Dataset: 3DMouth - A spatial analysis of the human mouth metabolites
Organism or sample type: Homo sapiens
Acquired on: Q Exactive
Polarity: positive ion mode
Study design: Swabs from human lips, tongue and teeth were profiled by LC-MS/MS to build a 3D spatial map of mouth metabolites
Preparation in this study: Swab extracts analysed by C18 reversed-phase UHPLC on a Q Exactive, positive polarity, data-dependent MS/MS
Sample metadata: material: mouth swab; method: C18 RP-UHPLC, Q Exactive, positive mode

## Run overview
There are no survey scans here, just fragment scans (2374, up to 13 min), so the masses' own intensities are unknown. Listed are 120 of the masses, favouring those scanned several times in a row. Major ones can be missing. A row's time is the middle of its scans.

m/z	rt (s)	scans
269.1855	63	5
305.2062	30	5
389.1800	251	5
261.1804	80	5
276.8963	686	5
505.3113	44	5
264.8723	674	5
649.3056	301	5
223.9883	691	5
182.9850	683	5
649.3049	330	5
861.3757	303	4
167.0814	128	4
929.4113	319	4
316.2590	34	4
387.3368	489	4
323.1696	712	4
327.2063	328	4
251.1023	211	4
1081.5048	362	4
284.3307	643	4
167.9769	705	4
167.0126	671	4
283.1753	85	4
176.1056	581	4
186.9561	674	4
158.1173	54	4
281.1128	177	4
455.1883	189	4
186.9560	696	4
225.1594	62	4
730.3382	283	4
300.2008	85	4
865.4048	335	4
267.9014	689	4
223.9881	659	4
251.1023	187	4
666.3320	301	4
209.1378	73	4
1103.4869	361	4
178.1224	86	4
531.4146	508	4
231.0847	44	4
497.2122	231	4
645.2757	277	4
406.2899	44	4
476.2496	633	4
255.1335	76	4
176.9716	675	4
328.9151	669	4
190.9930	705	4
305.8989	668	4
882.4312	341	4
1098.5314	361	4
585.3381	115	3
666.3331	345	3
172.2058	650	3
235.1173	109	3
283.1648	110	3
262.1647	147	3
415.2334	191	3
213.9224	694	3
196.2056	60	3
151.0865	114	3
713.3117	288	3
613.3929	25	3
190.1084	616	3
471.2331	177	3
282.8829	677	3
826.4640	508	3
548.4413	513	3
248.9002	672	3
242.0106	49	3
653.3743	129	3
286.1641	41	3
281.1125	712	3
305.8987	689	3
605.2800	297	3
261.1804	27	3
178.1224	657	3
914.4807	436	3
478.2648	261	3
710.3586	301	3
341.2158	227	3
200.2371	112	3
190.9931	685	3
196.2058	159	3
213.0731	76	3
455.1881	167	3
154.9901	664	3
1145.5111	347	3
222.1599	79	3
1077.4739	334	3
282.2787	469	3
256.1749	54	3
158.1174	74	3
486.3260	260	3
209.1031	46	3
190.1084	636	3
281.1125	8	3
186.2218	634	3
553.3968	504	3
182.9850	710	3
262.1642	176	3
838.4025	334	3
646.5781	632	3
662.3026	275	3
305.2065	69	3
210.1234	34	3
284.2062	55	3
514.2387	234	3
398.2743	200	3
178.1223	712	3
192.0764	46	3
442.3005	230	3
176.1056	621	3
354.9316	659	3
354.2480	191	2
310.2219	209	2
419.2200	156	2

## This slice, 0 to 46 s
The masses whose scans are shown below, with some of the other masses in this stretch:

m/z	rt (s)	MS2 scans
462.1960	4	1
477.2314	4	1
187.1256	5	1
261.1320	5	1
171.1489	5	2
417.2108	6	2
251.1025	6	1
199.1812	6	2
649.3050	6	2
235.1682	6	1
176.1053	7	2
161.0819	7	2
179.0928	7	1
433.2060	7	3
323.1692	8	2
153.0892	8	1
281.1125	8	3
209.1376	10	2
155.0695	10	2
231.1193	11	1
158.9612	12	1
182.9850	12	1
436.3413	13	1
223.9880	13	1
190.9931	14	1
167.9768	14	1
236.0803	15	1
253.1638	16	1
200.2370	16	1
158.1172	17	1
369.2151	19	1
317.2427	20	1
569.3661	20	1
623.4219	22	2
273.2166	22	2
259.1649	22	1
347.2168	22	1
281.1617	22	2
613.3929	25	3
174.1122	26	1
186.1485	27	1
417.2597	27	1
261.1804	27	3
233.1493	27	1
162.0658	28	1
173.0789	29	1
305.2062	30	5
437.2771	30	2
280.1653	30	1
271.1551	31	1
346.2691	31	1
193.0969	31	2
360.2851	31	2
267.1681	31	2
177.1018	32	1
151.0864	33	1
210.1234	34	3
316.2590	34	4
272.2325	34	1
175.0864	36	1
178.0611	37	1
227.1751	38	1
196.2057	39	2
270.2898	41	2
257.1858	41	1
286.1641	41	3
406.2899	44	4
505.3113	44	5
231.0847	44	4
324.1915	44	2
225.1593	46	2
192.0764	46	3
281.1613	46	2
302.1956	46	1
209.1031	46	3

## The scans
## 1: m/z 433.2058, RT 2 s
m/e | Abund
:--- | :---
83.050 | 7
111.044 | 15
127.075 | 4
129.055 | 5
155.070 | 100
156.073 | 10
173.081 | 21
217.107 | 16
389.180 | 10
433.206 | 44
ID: [M+H]+ of C20H32O10; best candidate, uncertain: 1,4,7,14,17,20-hexaoxacyclohexacosane-8,13,21,26-tetrone, O=C1CCCCC(=O)OCCOCCOC(=O)CCCCC(=O)OCCOCCO1. Likely class: Carboxylic acids and derivatives.
Candidates for C20H32O10 [M+H]+, with the chance of each:
- 1,4,7,14,17,20-hexaoxacyclohexacosane-8,13,21,26-tetrone, O=C1CCCCC(=O)OCCOCCOC(=O)CCCCC(=O)OCCOCCO1: 0.67
- something else: 0.33
Annotated peaks:
- 83.050 C5H7O+
- 111.044 C6H7O2+
- 127.075 C7H11O2+
- 129.055 C6H9O3+
- 173.081 C8H13O4+
- 217.107 C10H17O5+
- 389.180 C18H29O9+ (C2H4O lost)
- 433.206 C20H33O10+ (precursor)

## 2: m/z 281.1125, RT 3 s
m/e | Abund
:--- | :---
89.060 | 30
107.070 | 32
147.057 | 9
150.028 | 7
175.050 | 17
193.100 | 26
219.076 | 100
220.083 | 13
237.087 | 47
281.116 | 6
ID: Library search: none. Ranked ion formulas (unconfirmed): C13H17N2O5+, score 0.69. If right, neutral C13H16N2O5, [M+H]+. If C13H17N2O5+: fragments: 237.087 C11H13N2O4+, 219.076 C11H11N2O3+, 193.100 C10H13N2O2+, 175.050 C9H7N2O2+, 147.057 C8H7N2O+, 107.070 C4H11O3+, 89.060 C4H9O2+.

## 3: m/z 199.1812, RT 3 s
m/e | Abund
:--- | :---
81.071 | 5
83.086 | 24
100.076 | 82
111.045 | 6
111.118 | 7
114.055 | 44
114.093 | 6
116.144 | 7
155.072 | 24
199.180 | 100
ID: Ion formula probably C11H23N2O+. A better scan would help confirm this.
Annotated peaks:
- 81.071 C6H9+
- 83.086 C6H11+
- 100.076 C5H10NO+ (C6H13N lost)
- 111.118 C8H15+ (C3H8N2O lost)
- 114.093 C6H12NO+ (C5H11N lost)
- 116.144 C7H18N+ (C4H5NO lost)
- 199.180 C11H23N2O+ (precursor)

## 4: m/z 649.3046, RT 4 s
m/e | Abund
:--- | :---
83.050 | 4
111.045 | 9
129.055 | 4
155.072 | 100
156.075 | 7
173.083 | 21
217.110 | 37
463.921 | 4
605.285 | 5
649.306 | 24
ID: Ion formula probably C30H49O15+.
Candidates for C30H48O15 [M+H]+, with the chance of each:
- O=C1CCCCC(=O)OCCOCCOC(=O)CCCCC(=O)OCCOCCOC(=O)CCCCC(=O)OCCOCCO1 (in silico): 0.22
- something else: 0.78
Annotated peaks:
- 111.045 C6H7O2+
- 173.083 C8H13O4+
- 217.110 C10H17O5+
- 605.285 C28H45O14+ (C2H4O lost)
- 649.306 C30H49O15+ (precursor)

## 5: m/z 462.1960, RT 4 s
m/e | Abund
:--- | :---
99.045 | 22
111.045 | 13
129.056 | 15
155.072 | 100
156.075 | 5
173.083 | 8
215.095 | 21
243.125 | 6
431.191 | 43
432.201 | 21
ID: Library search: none. Ranked ion formulas (unconfirmed): C20H32NO11+, score 0.29; C18H33NNaO11+, score 0.29.

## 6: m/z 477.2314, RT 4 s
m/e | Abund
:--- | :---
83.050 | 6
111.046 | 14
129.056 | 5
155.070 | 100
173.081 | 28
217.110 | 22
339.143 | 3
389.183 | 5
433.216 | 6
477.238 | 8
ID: Likely formula C22H36O11 ([M+H]+, ion C22H37O11+).
Candidates for C22H36O11 [M+H]+, with the chance of each:
- O=C1CCCCC(=O)OCCOCCOC(=O)CCCCC(=O)OCCOCCOCCO1 (in silico): 0.20
- something else: 0.80
Annotated peaks:
- 83.050 C5H7O+
- 111.046 C6H7O2+
- 129.056 C6H9O3+
- 173.081 C8H13O4+
- 389.183 C18H29O9+ (C4H8O2 lost)
- 477.238 C22H37O11+ (precursor)

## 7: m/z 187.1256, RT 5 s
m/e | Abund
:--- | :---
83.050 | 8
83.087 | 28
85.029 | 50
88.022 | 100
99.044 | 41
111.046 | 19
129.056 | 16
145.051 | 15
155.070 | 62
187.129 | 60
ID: Reads as inorganic or metal-containing ion. A better scan would help confirm this.

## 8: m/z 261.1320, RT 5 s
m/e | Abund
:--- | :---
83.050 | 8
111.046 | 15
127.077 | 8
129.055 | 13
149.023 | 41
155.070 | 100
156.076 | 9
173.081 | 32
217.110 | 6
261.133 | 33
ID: Likely magnesium adduct ion: MgC12H19N3O2+.

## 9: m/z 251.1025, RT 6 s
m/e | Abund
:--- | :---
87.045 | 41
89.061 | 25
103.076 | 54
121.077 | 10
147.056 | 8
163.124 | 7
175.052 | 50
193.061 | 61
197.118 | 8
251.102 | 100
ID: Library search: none. Ranked ion formulas (unconfirmed): C12H15N2O4+, score 0.89; C10H20O5P+, score 0.10. If right, neutral C12H14N2O4, [M+H]+. If C12H15N2O4+: fragments: 193.061 C9H9N2O3+, 175.052 C9H7N2O2+, 163.124 C10H15N2+, 147.056 C8H7N2O+, 121.077 C7H9N2+, 103.076 C5H11O2+, 89.061 C4H9O2+, 87.045 C4H7O2+.

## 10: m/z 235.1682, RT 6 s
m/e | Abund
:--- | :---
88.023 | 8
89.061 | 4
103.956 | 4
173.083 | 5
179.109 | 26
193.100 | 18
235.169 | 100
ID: The ion is C15H23O2+. A better scan would help confirm this.

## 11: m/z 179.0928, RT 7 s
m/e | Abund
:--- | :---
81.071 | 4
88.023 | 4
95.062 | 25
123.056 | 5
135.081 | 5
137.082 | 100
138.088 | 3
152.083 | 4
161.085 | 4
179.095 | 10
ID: Likely formula C8H10N4O ([M+H]+, ion C8H11N4O+).
Annotated peaks:
- 81.071 C6H9+ (C2H2N4O lost)
- 95.062 C5H7N2+ (C3H4N2O lost)
- 123.056 C6H7N2O+ (C2H4N2 lost)
- 137.082 C6H9N4+ (C2H2O lost)
- 152.083 C7H10N3O+ (HCN lost)
- 179.095 C8H11N4O+ (precursor)

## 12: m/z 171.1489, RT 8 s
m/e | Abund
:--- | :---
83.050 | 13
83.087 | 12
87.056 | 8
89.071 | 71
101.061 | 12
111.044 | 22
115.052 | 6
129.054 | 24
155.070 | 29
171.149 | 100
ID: Ion formula probably C9H19N2O+.
Candidates for C9H18N2O [M+H]+, with the chance of each:
- 2-amino-N-cyclohexylpropanamide, CC(N)C(=O)NC1CCCCC1: 0.08
- 3-Cyclohexyl-1,1-dimethylurea, CN(C)C(=O)NC1CCCCC1: 0.06
- something else: 0.86
Annotated peaks:
- 83.050 C5H7O+ (C4H12N2 lost)
- 83.087 C6H11+ (C3H8N2O lost)
- 87.056 C3H7N2O+ (C6H12 lost)
- 89.071 C3H9N2O+ (C6H10 lost)
- 171.149 C9H19N2O+ (precursor)

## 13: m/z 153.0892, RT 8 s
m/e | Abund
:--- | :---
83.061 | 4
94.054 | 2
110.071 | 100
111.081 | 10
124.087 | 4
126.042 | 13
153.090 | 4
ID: Likely formula C9H12O2 ([M+H]+, ion C9H13O2+).
Candidates for C9H12O2 [M+H]+, with the chance of each:
- 3,5-Dimethoxytoluene, COc1cc(C)cc(OC)c1: 0.18
- Trimethylhydroquinone, Cc1cc(O)c(C)c(C)c1O: 0.07
- 4-methyl-2-propylcyclopent-4-ene-1,3-dione, CCCC1C(=O)C=C(C)C1=O: 0.07
- 1-(5-methoxycyclohexa-1,4-dien-1-yl)ethanone, COC1=CCC=C(C(C)=O)C1: 0.05
- something else: 0.63
Annotated peaks:
- 111.081 C7H11O+ (C2H2O lost)
- 153.090 C9H13O2+ (precursor)

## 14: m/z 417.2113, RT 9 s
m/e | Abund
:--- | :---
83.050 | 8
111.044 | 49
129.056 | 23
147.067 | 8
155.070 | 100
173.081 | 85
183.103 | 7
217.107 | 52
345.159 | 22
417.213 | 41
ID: Likely formula C20H32O9 ([M+H]+, ion C20H33O9+).
Candidates for C20H32O9 [M+H]+, with the chance of each:
- O=C1CCCCC(=O)OCCOCCOC(=O)CCCCC(=O)OCCCCO1 (in silico): 0.12
- CC1CCOC(=O)CCCCC(=O)OCCOCCOC(=O)CCCCC(=O)O1 (in silico): 0.03
- something else: 0.85
Annotated peaks:
- 83.050 C5H7O+
- 111.044 C6H7O2+
- 129.056 C6H9O3+
- 147.067 C6H11O4+
- 173.081 C8H13O4+
- 183.103 C10H15O3+
- 217.107 C10H17O5+
- 345.159 C16H25O8+ (C4H8O lost)
- 417.213 C20H33O9+ (precursor)

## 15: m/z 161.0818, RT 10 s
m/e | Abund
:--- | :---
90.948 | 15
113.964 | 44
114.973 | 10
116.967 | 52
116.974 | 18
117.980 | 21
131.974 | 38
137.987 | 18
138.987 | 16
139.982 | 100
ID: Reads as inorganic or metal-containing ion.

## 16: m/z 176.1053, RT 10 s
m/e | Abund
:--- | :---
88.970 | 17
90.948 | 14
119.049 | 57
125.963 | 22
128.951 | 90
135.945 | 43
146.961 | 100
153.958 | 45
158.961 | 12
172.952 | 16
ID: Ion formula probably C6H14N3O3+. A better scan would help confirm this. Some main peaks are unassigned, so the spectrum may be mixed.

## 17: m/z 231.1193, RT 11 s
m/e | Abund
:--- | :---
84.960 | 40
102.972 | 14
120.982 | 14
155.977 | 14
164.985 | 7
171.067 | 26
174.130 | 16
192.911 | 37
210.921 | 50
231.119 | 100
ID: Ion formula probably C9H20NaO5+. A better scan would help confirm this. Some main peaks are unassigned, so the spectrum may be mixed.

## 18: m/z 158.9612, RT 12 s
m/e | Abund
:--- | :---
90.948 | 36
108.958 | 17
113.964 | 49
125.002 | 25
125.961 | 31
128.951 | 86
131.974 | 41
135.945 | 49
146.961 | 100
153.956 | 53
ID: Reads as inorganic or metal-containing ion.

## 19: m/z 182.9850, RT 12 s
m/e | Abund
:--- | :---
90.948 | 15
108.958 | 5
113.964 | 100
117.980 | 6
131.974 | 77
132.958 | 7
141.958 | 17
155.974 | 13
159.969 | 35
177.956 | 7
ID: Reads as inorganic or metal-containing ion.

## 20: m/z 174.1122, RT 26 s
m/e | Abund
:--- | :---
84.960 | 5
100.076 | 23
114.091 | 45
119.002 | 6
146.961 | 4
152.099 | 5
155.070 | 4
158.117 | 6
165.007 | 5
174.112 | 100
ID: Likely formula C8H15NO3 ([M+H]+, ion C8H16NO3+).
Annotated peaks:
- 100.076 C5H10NO+ (C3H6O2 lost)
- 114.091 C6H12NO+ (C2H4O2 lost)
- 174.112 C8H16NO3+ (precursor)

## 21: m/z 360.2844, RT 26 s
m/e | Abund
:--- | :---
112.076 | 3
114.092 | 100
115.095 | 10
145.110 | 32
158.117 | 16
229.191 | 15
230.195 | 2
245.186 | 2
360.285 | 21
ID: Ion formula probably C18H38N3O4+.
Annotated peaks:
- 114.092 C6H12NO+
- 158.117 C8H16NO2+
- 229.191 C12H25N2O2+
- 360.285 C18H38N3O4+ (precursor)

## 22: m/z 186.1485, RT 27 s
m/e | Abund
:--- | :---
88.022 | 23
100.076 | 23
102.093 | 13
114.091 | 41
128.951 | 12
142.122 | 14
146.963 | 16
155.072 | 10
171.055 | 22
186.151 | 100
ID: Likely formula C10H19NO2 ([M+H]+, ion C10H20NO2+).

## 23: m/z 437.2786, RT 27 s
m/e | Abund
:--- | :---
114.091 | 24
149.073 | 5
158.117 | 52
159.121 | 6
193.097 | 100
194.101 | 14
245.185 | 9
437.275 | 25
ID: Ion formula probably C22H37N4O5+.
Annotated peaks:
- 114.091 C6H12NO+
- 149.073 C8H9N2O+
- 158.117 C8H16NO2+
- 193.097 C10H13N2O2+
- 245.185 C12H25N2O3+
- 437.275 C22H37N4O5+ (precursor)

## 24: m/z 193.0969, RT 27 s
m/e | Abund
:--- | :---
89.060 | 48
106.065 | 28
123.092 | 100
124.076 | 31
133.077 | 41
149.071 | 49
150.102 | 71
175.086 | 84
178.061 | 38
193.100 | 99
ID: Likely formula C10H12N2O2 ([M+H]+, ion C10H13N2O2+).
Annotated peaks:
- 106.065 C7H8N+ (C3H5NO2 lost)
- 123.092 C7H11N2+ (C3H2O2 lost)
- 124.076 C7H10NO+ (C3H3NO lost)
- 133.077 C8H9N2+ (C2H4O2 lost)
- 149.071 C8H9N2O+ (C2H4O lost)
- 175.086 C10H11N2O+ (H2O lost)
- 193.100 C10H13N2O2+ (precursor)

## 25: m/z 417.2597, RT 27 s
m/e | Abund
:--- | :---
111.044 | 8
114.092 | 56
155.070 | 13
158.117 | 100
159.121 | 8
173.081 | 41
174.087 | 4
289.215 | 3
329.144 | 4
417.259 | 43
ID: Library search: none. Ranked ion formulas (unconfirmed): C20H37N2O7+, score 0.21.

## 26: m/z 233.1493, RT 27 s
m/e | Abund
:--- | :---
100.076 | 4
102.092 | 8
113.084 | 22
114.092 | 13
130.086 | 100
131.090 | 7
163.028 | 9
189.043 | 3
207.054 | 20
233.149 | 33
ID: Likely formula C10H20N2O4 ([M+H]+, ion C10H21N2O4+).
Candidates for C10H20N2O4 [M+H]+, with the chance of each:
- [O-][N+]1(CC[N+]2([O-])CCOCC2)CCOCC1 (in silico): 0.12
- something else: 0.88
Annotated peaks:
- 102.092 C5H12NO+
- 114.092 C6H12NO+
- 130.086 C6H12NO2+
- 233.149 C10H21N2O4+ (precursor)

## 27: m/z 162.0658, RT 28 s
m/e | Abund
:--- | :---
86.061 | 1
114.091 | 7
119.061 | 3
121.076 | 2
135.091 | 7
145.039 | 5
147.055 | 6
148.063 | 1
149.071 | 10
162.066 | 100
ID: Ion formula probably C8H8N3O+.

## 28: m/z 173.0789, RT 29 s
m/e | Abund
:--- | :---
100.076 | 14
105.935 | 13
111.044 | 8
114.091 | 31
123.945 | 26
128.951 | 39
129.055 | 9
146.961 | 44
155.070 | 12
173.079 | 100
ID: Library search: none. No formula scored well.

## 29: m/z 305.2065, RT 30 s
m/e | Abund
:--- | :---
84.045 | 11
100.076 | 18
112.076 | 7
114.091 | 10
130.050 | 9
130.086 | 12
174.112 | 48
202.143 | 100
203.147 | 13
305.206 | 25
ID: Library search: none. Ranked ion formulas (unconfirmed): C14H29N2O5+, score 0.22.

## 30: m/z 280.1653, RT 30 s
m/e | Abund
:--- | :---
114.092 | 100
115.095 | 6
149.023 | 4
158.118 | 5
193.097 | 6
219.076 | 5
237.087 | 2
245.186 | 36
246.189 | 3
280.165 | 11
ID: Likely formula C14H21N3O3 ([M+H]+, ion C14H22N3O3+).
Annotated peaks:
- 114.092 C6H12NO+
- 158.118 C8H16NO2+
- 193.097 C10H13N2O2+ (C4H9NO lost)
- 280.165 C14H22N3O3+ (precursor)

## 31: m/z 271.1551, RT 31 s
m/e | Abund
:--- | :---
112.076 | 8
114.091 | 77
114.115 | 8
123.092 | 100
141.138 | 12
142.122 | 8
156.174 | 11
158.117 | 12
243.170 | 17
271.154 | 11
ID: Likely formula C15H18N4O ([M+H]+, ion C15H19N4O+).
Candidates for C15H18N4O [M+H]+, with the chance of each:
- 1,3-bis(5-amino-2-methylphenyl)urea, Cc1ccc(N)cc1NC(=O)Nc1cc(N)ccc1C: 0.36
- 1,3-bis(3-amino-4-methylphenyl)urea, Cc1ccc(NC(=O)Nc2ccc(C)c(N)c2)cc1N: 0.09
- 1,3-bis(3-amino-2-methylphenyl)urea, Cc1c(N)cccc1NC(=O)Nc1cccc(N)c1C: 0.04
- something else: 0.51
Annotated peaks:
- 112.076 C6H10NO+
- 114.091 C6H12NO+
- 123.092 C7H11N2+
- 271.154 C15H19N4O+ (precursor)

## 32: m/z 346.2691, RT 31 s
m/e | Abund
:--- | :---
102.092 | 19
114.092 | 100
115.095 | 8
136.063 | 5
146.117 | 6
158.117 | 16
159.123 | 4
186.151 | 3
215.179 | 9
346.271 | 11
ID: Ion formula probably C22H36NO2+.
Annotated peaks:
- 102.092 C5H12NO+
- 114.092 C6H12NO+
- 146.117 C7H16NO2+
- 158.117 C8H16NO2+
- 215.179 C16H23+

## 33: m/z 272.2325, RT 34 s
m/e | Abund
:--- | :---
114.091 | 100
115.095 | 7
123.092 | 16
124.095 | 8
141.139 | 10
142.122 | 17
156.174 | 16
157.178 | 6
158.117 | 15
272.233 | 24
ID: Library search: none. Ranked ion formulas (unconfirmed): C14H30N3O2+, score 0.11. Low-mass fragments fit 156.174 C10H22N+, 141.139 C8H17N2+.

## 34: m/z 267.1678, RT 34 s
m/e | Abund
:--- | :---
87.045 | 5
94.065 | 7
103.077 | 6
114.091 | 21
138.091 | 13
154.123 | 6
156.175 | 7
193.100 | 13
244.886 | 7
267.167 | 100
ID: Ion formula probably C12H24N2NaO3+.
Annotated peaks:
- 87.045 C4H7O2+
- 94.065 C6H8N+
- 103.077 C5H11O2+
- 114.091 C6H12NO+
- 138.091 C8H12NO+
- 154.123 C9H16NO+
- 156.175 C10H22N+
- 267.167 C12H24N2NaO3+ (precursor)

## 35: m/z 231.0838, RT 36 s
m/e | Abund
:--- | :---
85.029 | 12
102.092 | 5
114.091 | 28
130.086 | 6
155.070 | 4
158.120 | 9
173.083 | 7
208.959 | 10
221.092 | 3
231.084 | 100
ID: Likely formula C9H12N4O2 ([M+Na]+, ion C9H12N4NaO2+). A better scan would help confirm this.
Annotated peaks:
- 85.029 C4H5O2+
- 114.091 C6H12NO+
- 173.083 C9H9N4+
- 231.084 C9H12N4NaO2+ (precursor)

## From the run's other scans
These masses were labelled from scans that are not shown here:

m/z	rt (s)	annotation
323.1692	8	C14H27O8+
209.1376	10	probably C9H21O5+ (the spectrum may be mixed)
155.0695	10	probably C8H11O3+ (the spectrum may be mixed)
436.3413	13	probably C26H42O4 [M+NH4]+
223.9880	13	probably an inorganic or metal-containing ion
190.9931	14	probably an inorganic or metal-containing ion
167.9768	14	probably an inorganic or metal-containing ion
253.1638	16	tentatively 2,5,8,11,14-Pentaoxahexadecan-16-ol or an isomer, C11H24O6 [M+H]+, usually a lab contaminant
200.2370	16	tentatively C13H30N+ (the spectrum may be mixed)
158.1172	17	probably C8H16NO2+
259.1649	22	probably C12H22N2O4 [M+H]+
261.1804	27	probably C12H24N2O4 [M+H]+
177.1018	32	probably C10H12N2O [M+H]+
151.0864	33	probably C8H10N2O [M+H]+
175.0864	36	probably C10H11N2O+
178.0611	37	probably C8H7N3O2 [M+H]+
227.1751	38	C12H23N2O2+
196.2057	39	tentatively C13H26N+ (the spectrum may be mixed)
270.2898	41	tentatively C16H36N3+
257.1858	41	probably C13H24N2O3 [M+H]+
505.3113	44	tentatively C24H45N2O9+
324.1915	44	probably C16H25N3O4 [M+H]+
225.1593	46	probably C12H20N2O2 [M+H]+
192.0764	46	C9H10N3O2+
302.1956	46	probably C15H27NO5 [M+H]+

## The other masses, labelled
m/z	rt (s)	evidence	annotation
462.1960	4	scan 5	unassigned
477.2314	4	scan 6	probably C22H36O11 [M+H]+
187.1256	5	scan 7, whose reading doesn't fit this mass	unassigned
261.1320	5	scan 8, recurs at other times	probably a magnesium adduct ion (perhaps background, or a peak's tail)
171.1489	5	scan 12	tentatively C9H19N2O+
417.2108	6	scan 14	probably C20H32O9 [M+H]+
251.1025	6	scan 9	unassigned
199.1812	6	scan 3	tentatively C11H23N2O+
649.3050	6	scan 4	tentatively C30H49O15+
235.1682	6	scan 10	probably C15H23O2+
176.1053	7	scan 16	tentatively C6H14N3O3+ (the spectrum may be mixed)
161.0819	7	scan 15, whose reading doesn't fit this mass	unassigned
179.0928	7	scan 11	probably C8H10N4O [M+H]+
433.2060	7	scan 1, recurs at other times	tentatively 1,4,7,14,17,20-hexaoxacyclohexacosane-8,13,21,26-tetrone, C20H32O10 [M+H]+, usually a lab contaminant (perhaps background, or a peak's tail)
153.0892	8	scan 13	probably C9H12O2 [M+H]+
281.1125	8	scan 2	unassigned
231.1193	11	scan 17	tentatively C9H20NaO5+ (the spectrum may be mixed)
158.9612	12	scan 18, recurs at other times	probably an inorganic or metal-containing ion (perhaps background, or a peak's tail)
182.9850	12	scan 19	probably an inorganic or metal-containing ion
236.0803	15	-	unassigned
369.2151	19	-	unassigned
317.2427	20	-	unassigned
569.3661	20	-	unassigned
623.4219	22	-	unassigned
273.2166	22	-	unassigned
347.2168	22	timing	probably [2M+H]+ of the molecule that gives 174.1122 (C8H15NO3)
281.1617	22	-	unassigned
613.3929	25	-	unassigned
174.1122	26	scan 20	probably C8H15NO3 [M+H]+
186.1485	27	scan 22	probably C10H19NO2 [M+H]+
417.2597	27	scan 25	unassigned
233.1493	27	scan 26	probably C10H20N2O4 [M+H]+
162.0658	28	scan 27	tentatively C8H8N3O+
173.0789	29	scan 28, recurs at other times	unassigned (perhaps background, or a peak's tail)
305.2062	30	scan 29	unassigned
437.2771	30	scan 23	tentatively C22H37N4O5+
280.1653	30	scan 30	probably C14H21N3O3 [M+H]+
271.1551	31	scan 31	probably C15H18N4O [M+H]+
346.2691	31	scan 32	tentatively C22H36NO2+
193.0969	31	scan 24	probably C10H12N2O2 [M+H]+
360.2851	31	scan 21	tentatively C18H38N3O4+
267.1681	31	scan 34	tentatively C12H24N2NaO3+
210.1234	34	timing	probably [M+NH4]+ of the molecule that gives 193.0969 (C10H12N2O2)
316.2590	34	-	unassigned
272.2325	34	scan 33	unassigned
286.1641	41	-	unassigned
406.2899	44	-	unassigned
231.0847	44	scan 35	probably C9H12N4O2 [M+Na]+
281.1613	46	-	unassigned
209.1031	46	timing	probably [M+H]+ of the molecule that gives 231.0847 (C9H12N4O2)

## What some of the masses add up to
- At 26 s, 2 masses probably come from one molecule, C8H15NO3: 174.1122 [M+H]+ and 347.2168 [2M+H]+.
- At 31 s, 2 masses probably come from one molecule, C10H12N2O2: 193.0969 [M+H]+ and 210.1234 [M+NH4]+.
- At 44 s, 2 masses probably come from one molecule, C9H12N4O2: 231.0847 [M+Na]+ and 209.1031 [M+H]+.